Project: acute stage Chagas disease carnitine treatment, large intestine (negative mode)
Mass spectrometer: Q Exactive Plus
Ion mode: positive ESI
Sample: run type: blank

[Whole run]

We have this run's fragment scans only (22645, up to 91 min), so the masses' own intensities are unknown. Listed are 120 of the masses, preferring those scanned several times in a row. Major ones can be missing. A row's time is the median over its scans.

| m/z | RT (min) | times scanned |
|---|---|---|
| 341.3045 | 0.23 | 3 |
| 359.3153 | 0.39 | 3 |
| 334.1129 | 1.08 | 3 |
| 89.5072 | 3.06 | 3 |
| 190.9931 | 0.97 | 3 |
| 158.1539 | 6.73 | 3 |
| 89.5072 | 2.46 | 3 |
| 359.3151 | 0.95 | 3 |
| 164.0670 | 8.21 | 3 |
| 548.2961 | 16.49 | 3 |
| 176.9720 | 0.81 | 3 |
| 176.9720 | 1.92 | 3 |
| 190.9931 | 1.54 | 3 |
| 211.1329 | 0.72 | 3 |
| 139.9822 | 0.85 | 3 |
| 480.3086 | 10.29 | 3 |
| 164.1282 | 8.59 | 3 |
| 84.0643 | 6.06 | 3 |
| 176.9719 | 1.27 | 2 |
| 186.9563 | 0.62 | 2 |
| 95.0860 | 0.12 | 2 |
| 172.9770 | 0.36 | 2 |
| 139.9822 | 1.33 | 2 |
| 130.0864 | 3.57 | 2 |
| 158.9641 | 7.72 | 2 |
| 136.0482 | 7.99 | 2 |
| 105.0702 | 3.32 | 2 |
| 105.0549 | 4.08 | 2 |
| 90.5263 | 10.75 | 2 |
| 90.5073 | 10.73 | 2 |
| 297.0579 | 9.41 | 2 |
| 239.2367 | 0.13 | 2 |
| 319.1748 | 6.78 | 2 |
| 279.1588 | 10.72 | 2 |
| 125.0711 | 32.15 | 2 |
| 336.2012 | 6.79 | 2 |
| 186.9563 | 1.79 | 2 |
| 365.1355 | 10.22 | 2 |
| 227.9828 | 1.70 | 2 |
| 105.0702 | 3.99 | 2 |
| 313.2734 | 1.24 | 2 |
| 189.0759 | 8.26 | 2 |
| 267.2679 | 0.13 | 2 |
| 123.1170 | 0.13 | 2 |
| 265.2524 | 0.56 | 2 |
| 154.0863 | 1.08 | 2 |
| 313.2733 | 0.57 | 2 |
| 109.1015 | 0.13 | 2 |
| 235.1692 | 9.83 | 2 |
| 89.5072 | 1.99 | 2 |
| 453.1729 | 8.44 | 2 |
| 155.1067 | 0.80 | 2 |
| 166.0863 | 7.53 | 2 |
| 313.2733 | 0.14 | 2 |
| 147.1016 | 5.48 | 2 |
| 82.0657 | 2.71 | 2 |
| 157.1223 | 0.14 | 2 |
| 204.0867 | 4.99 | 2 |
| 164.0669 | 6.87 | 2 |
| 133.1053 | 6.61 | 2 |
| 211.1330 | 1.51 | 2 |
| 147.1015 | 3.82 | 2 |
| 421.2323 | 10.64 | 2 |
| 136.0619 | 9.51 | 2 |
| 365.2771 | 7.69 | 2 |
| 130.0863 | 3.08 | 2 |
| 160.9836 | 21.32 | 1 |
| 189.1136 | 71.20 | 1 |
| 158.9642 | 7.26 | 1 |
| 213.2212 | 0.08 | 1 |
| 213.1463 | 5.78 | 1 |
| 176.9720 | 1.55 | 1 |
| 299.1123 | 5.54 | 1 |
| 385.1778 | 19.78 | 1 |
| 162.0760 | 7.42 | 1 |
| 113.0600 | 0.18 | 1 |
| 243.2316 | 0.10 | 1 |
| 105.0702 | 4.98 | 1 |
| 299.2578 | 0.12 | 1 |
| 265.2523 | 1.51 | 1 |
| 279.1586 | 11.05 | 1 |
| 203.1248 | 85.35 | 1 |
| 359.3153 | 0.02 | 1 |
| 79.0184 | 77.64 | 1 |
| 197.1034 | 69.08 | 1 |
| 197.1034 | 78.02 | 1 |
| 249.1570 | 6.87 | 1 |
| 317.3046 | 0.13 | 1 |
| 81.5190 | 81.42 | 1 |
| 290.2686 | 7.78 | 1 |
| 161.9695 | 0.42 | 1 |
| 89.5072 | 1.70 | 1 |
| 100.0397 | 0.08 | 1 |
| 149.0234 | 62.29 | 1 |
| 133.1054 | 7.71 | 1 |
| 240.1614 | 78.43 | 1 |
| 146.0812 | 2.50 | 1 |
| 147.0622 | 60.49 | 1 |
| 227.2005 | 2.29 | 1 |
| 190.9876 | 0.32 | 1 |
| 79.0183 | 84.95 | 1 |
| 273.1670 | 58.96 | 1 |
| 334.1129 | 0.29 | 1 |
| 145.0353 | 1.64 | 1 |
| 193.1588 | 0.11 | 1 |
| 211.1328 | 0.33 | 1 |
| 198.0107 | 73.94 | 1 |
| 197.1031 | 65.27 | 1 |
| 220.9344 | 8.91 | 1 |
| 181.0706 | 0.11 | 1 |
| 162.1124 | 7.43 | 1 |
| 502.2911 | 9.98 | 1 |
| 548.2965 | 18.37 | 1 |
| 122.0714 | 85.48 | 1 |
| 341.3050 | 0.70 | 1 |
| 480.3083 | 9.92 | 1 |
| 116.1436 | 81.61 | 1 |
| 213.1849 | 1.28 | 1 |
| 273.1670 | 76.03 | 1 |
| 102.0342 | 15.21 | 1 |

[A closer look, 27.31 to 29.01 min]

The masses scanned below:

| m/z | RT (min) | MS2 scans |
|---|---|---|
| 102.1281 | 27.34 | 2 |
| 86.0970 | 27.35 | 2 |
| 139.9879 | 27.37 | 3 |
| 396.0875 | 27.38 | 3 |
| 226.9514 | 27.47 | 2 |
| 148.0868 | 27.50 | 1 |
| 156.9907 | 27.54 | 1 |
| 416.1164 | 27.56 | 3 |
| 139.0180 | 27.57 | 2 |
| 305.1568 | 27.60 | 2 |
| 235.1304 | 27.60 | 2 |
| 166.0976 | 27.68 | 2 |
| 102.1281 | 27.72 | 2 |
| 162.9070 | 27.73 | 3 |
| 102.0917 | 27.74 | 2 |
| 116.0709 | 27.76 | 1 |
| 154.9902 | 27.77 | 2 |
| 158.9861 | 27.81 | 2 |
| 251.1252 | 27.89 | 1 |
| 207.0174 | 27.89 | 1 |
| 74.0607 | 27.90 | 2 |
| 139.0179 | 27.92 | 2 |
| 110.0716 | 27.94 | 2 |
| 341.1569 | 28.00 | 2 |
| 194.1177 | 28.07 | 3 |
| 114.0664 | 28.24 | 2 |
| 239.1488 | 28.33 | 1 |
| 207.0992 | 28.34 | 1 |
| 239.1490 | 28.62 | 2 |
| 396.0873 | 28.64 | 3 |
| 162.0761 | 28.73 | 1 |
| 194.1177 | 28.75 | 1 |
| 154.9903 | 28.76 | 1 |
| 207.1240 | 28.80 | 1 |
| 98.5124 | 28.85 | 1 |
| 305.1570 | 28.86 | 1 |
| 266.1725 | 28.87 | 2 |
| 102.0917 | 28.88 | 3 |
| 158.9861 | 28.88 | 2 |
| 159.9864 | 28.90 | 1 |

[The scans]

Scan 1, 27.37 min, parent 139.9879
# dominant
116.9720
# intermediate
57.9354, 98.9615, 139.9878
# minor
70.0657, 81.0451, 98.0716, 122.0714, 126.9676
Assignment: Unassigned.

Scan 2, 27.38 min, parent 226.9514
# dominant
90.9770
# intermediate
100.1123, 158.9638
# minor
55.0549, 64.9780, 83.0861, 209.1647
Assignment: Reads as salt cluster ion. Estimated probability 0.97.

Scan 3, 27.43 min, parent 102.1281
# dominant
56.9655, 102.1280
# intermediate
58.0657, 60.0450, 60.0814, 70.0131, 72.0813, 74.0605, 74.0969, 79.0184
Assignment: Precursor loses C2H4 to 74.0969, C3H6 to 60.0814.

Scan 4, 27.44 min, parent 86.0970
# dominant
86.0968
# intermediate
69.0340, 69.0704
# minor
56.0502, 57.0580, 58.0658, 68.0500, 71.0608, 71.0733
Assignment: Precursor loses NH3 to 69.0704, C2H4 to 58.0658.

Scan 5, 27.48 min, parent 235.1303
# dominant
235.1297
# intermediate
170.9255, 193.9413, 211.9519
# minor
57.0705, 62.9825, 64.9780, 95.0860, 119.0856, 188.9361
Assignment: By mass alone: 95.0860 C7H11+.

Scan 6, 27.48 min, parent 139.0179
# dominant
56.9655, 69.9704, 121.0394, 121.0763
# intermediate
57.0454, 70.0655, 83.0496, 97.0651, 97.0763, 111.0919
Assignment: Unassigned.

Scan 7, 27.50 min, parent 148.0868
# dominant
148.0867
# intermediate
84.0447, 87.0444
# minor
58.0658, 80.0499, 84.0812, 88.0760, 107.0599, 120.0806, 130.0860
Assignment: Tentative composition C8H10N3+.

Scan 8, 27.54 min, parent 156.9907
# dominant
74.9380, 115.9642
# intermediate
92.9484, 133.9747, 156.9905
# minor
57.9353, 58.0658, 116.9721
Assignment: Reads as inorganic or metal-containing ion. Estimated probability 0.80.

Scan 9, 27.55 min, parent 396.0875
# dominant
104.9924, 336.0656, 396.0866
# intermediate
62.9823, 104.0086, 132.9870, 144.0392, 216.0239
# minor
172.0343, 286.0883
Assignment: Tentative formulas, best first: C14H23NO8PS+, score 0.10. Precursor loses C2H4O2 to 336.0656, C6H12O6 to 216.0239.

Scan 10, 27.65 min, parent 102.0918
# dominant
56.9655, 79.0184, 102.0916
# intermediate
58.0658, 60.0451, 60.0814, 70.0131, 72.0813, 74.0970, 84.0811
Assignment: Precursor loses H2O to 84.0811, CO to 74.0970, C2H2O to 60.0814, C3H6 to 60.0451. By mass alone: 84.0811 C5H10N+. Often a marker: 84.0811 (lysine or pipecolate immonium); isomers are possible.

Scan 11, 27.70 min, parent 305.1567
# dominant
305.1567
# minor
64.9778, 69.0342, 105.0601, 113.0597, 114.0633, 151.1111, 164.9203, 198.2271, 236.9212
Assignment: By mass alone: 113.0597 C6H9O2+.

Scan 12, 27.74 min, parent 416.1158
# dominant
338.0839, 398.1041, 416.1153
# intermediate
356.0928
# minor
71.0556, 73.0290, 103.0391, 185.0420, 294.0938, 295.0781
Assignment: Ion C15H23NNaO11+, likely [M+Na]+ of C15H23NO11; structure open.

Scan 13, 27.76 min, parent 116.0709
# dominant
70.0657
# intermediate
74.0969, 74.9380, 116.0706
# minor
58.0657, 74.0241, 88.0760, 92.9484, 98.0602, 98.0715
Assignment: Likely Proline, O=C(O)C1CCCN1 (C5H9NO2, [M+H]+). Estimated probability 0.81.
Peak assignments:
  70.0657 C4H8N+ pyrrolinium (proline/pyrrolidine immonium)
  116.0706 C5H10NO2+ (precursor)
Possible structures for C5H9NO2 [M+H]+ (probability):
  Proline, O=C(O)C1CCCN1 0.81
  2-(prop-1-enylamino)acetic acid, CC=CNCC(=O)O 0.03
  other 0.16

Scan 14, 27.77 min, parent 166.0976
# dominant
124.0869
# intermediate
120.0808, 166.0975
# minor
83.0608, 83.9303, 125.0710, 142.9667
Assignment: Ion C8H12N3O+, likely [M+H]+ of C8H11N3O; structure open. Estimated probability 0.87.
Peak assignments:
  124.0869 C6H10N3+ loss of C2H2O
  125.0710 C6H9N2O+ loss of C2H3N
  166.0975 C8H12N3O+ (precursor)

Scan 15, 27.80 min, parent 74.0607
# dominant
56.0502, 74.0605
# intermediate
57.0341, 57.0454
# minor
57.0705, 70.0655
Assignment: Tentative composition C3H8NO+. Estimated probability 0.89.
Peak assignments:
  56.0502 C3H6N+ loss of H2O
  57.0341 C3H5O+ loss of NH3
  74.0605 C3H8NO+ (precursor)
Possible structures for C3H7NO [M+H]+ (probability):
  2-aminoprop-2-en-1-ol, C=C(N)CO 0.15
  N-Methylacetamide, CNC(C)=O 0.11
  Propanamide, CCC(N)=O 0.09
  3-aminoprop-2-en-1-ol, NC=CCO 0.08
  Aminoacetone, CC(=O)CN 0.07
  other 0.50

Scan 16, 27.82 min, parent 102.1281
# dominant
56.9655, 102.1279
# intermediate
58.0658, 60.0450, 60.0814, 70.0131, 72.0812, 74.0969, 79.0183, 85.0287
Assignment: Precursor loses C2H4 to 74.0969, C3H6 to 60.0814. By mass alone: 74.0969 C4H12N+, 72.0812 C4H10N+.

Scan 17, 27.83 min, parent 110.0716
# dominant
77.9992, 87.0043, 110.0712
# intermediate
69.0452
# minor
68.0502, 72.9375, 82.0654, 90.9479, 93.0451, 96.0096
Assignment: Ion C5H8N3+, likely [M+H]+ of C5H7N3; structure open. Much of the strong signal is not assigned to this ion.

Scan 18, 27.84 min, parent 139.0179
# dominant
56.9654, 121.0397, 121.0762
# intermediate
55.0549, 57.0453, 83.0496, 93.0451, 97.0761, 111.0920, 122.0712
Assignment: Not annotated.

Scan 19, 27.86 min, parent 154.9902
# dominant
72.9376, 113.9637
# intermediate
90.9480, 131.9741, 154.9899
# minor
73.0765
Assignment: Reads as inorganic or metal-containing ion. Estimated probability 0.80.

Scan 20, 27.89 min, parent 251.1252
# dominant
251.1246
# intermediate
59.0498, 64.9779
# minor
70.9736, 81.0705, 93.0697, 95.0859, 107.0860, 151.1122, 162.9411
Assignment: Tentative composition C12H20NaO4+. The call may need more than this one scan. Estimated probability 0.55.
Peak assignments:
  59.0498 C3H7O+
  81.0705 C6H9+
  93.0697 C7H9+
  95.0859 C7H11+
  107.0860 C8H11+
  151.1122 C10H15O+
  251.1246 C12H20NaO4+ (precursor)

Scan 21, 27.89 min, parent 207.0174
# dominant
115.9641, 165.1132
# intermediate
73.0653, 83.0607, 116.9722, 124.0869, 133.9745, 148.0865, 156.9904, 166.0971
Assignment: By mass alone: 83.0607 C4H7N2+.

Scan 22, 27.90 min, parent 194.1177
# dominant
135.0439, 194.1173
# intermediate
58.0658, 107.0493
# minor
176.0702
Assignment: [M]+ of C11H16NO2; best candidate, uncertain: (4-carboxyphenyl)methyl-trimethylazanium, C[N+](C)(C)Cc1ccc(C(=O)O)cc1. Estimated probability 0.58.
Peak assignments:
  58.0658 C3H8N+
  107.0493 C7H7O+ loss of C4H9NO
  135.0439 C8H7O2+ loss of C3H9N
  194.1173 C11H16NO2+ (precursor)
Possible structures for C11H16NO2 [M]+ (probability):
  (4-carboxyphenyl)methyl-trimethylazanium, C[N+](C)(C)Cc1ccc(C(=O)O)cc1 0.58
  (3-carboxyphenyl)methyl-trimethylazanium, C[N+](C)(C)Cc1cccc(C(=O)O)c1 0.06
  other 0.36

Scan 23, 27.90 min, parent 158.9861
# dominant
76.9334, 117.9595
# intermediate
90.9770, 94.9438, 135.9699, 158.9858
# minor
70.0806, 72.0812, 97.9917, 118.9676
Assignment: Reads as inorganic or metal-containing ion. Estimated probability 0.80.

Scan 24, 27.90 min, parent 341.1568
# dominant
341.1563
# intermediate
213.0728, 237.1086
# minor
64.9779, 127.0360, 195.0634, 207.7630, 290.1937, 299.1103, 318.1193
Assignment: Ion C15H26NaO7+, likely [M+Na]+ of C15H26O7; structure open.

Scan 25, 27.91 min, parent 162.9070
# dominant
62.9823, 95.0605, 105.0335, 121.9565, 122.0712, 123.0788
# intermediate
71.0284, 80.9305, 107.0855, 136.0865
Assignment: Unassigned.

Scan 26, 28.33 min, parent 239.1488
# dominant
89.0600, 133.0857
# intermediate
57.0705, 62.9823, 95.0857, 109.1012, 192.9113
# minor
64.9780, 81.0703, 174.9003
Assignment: [M+H]+ of C10H22O6; probably pentaethylene glycol, OCCOCCOCCOCCOCCO or a near isomer. Estimated probability 0.88. Likely class: Organooxygen compounds.
Peak assignments:
  57.0705 C4H9+
  81.0703 C6H9+
  89.0600 C4H9O2+
  95.0857 C7H11+
  109.1012 C8H13+
  133.0857 C6H13O3+
Possible structures for C10H22O6 [M+H]+ (probability):
  pentaethylene glycol, OCCOCCOCCOCCOCCO 0.43
  other 0.57

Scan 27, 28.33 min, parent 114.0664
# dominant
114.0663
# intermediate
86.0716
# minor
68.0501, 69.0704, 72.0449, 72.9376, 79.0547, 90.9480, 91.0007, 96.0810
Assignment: Tentatively Creatinine, CN1CC(=O)NC1=N or a related isomer (C4H7N3O, [M+H]+).

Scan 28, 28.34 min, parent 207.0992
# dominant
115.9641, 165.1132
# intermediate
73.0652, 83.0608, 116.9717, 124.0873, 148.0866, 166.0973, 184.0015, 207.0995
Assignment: By mass alone: 166.0973 C8H12N3O+, 148.0866 C8H10N3+, 124.0873 C6H10N3+, 83.0608 C4H7N2+, 73.0652 C4H9O+.

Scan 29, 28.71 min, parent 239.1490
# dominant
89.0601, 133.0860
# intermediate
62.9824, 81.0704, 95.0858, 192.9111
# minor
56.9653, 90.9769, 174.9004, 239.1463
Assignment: Likely pentaethylene glycol, OCCOCCOCCOCCOCCO (C10H22O6, [M+H]+). This scan alone may not settle the call. Estimated probability 0.81.
Peak assignments:
  81.0704 C6H9+
  89.0601 C4H9O2+ (*CCOCCO)
  95.0858 C7H11+
  133.0860 C6H13O3+ (*CCOCCOCCO)
  239.1463 C10H23O6+ (precursor)
Possible structures for C10H22O6 [M+H]+ (probability):
  pentaethylene glycol, OCCOCCOCCOCCOCCO 0.81
  other 0.19

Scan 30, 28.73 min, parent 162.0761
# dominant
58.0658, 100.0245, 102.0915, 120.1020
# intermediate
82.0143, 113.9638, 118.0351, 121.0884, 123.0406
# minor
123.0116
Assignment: By mass alone: 102.0915 C5H12NO+.

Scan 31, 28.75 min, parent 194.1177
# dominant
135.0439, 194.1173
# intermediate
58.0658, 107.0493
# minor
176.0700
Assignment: [M]+ of C11H16NO2; best candidate, uncertain: (4-carboxyphenyl)methyl-trimethylazanium, C[N+](C)(C)Cc1ccc(C(=O)O)cc1. Estimated probability 0.58.
Peak assignments:
  58.0658 C3H8N+
  107.0493 C7H7O+ loss of C4H9NO
  135.0439 C8H7O2+ loss of C3H9N
  194.1173 C11H16NO2+ (precursor)
Possible structures for C11H16NO2 [M]+ (probability):
  (4-carboxyphenyl)methyl-trimethylazanium, C[N+](C)(C)Cc1ccc(C(=O)O)cc1 0.58
  (3-carboxyphenyl)methyl-trimethylazanium, C[N+](C)(C)Cc1cccc(C(=O)O)c1 0.06
  other 0.36

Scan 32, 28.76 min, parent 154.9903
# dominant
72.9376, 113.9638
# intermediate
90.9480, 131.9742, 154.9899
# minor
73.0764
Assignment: Reads as inorganic or metal-containing ion. Estimated probability 0.80.

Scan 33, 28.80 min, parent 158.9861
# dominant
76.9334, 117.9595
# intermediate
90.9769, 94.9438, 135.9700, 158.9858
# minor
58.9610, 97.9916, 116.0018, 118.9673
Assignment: Reads as inorganic or metal-containing ion. Estimated probability 0.80.

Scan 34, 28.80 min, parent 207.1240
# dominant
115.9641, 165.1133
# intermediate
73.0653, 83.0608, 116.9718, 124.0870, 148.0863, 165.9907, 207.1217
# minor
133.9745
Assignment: The ion is C10H15N4O+. Estimated probability 0.95.
Peak assignments:
  73.0653 C4H9O+
  83.0608 C4H7N2+
  124.0870 C6H10N3+ loss of C4H5NO
  148.0863 C8H10N3+ loss of C2H5NO
  165.1133 C8H13N4+ loss of C2H2O
  207.1217 C10H15N4O+ (precursor)

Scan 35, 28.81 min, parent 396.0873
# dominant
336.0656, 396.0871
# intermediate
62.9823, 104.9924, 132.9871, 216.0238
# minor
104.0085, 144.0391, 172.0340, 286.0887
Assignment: Precursor loses C2H4O2 to 336.0656, C6H12O6 to 216.0238.

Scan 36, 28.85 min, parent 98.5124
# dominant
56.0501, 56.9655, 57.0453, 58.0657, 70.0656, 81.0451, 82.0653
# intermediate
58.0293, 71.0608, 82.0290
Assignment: No confident match or formula.

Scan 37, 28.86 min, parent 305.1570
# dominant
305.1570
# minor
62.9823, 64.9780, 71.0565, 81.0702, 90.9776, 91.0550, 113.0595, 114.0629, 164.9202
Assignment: By mass alone: 113.0595 C6H9O2+, 81.0702 C6H9+.

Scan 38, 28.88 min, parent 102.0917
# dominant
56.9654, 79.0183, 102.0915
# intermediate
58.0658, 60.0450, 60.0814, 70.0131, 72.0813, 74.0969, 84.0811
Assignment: Precursor loses H2O to 84.0811, CO to 74.0969, CH2O to 72.0813, C2H2O to 60.0814. By mass alone: 84.0811 C5H10N+, 74.0969 C4H12N+.

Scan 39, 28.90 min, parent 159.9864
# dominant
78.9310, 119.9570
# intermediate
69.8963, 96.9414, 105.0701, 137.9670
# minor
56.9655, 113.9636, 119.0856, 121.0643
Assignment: Reads as inorganic or metal-containing ion. Estimated probability 0.80.

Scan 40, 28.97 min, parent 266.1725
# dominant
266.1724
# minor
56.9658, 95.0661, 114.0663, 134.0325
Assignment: The ion is C13H25NNaO3+. Another ion of the same compound would help confirm this.

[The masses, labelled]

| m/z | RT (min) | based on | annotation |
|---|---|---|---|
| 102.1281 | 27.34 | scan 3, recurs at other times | unknown (perhaps background, or a peak's tail) |
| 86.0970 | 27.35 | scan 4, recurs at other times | unknown (perhaps background, or a peak's tail) |
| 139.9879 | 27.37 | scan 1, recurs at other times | unknown (perhaps background, or a peak's tail) |
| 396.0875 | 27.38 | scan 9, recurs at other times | unknown (perhaps background, or a peak's tail) |
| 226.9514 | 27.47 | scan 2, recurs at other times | probably a salt cluster ion (perhaps background, or a peak's tail) |
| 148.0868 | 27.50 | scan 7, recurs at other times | tentatively C8H10N3+ (perhaps background, or a peak's tail) |
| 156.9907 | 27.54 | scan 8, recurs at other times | probably an inorganic or metal-containing ion (perhaps background, or a peak's tail) |
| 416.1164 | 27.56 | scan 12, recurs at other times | probably C15H23NO11 [M+Na]+ (perhaps background, or a peak's tail) |
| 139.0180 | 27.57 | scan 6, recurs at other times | unknown (perhaps background, or a peak's tail) |
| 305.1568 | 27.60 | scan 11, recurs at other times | unknown (perhaps background, or a peak's tail) |
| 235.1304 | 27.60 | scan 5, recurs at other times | unknown (perhaps background, or a peak's tail) |
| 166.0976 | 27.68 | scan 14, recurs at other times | probably C8H11N3O [M+H]+ (perhaps background, or a peak's tail) |
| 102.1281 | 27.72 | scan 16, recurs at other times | unknown (perhaps background, or a peak's tail) |
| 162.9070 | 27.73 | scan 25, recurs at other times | unknown (perhaps background, or a peak's tail) |
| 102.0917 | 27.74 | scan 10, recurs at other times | unknown (perhaps background, or a peak's tail) |
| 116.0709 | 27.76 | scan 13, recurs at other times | likely Proline, C5H9NO2 [M+H]+ (perhaps background, or a peak's tail) |
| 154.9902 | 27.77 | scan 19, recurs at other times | probably an inorganic or metal-containing ion (perhaps background, or a peak's tail) |
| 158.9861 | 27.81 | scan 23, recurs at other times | probably an inorganic or metal-containing ion (perhaps background, or a peak's tail) |
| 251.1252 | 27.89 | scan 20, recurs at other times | tentatively C12H20NaO4+ (perhaps background, or a peak's tail) |
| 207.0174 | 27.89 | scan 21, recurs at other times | unknown (perhaps background, or a peak's tail) |
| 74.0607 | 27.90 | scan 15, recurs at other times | tentatively C3H8NO+ (perhaps background, or a peak's tail) |
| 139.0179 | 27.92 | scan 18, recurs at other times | unknown (perhaps background, or a peak's tail) |
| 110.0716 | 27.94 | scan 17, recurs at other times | probably C5H7N3 [M+H]+ (the spectrum may be mixed) (perhaps background, or a peak's tail) |
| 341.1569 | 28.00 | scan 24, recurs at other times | probably C15H26O7 [M+Na]+ (perhaps background, or a peak's tail) |
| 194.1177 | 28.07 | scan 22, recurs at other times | tentatively (4-carboxyphenyl)methyl-trimethylazanium, C11H16NO2 [M]+, usually a lab contaminant (perhaps background, or a peak's tail) |
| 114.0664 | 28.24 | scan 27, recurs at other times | tentatively Creatinine or an isomer, C4H7N3O [M+H]+ (perhaps background, or a peak's tail) |
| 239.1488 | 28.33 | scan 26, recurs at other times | likely pentaethylene glycol or an isomer, C10H22O6 [M+H]+, usually a lab contaminant (perhaps background, or a peak's tail) |
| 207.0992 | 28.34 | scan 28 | unknown |
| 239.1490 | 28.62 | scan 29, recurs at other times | likely pentaethylene glycol, C10H22O6 [M+H]+, usually a lab contaminant (perhaps background, or a peak's tail) |
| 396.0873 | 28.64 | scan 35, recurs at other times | unknown (perhaps background, or a peak's tail) |
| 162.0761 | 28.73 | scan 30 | unknown |
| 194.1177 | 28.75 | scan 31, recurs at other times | tentatively (4-carboxyphenyl)methyl-trimethylazanium, C11H16NO2 [M]+, usually a lab contaminant (perhaps background, or a peak's tail) |
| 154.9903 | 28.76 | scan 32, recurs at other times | probably an inorganic or metal-containing ion (perhaps background, or a peak's tail) |
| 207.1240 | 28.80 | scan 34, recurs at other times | C10H15N4O+ (perhaps background, or a peak's tail) |
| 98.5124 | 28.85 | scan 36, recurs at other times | unknown (perhaps background, or a peak's tail) |
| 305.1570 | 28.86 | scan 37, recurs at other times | unknown (perhaps background, or a peak's tail) |
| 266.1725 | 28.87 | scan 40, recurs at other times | probably C13H25NNaO3+ (perhaps background, or a peak's tail) |
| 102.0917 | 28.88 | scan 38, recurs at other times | unknown (perhaps background, or a peak's tail) |
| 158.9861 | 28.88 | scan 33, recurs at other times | probably an inorganic or metal-containing ion (perhaps background, or a peak's tail) |
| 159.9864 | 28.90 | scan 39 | probably an inorganic or metal-containing ion |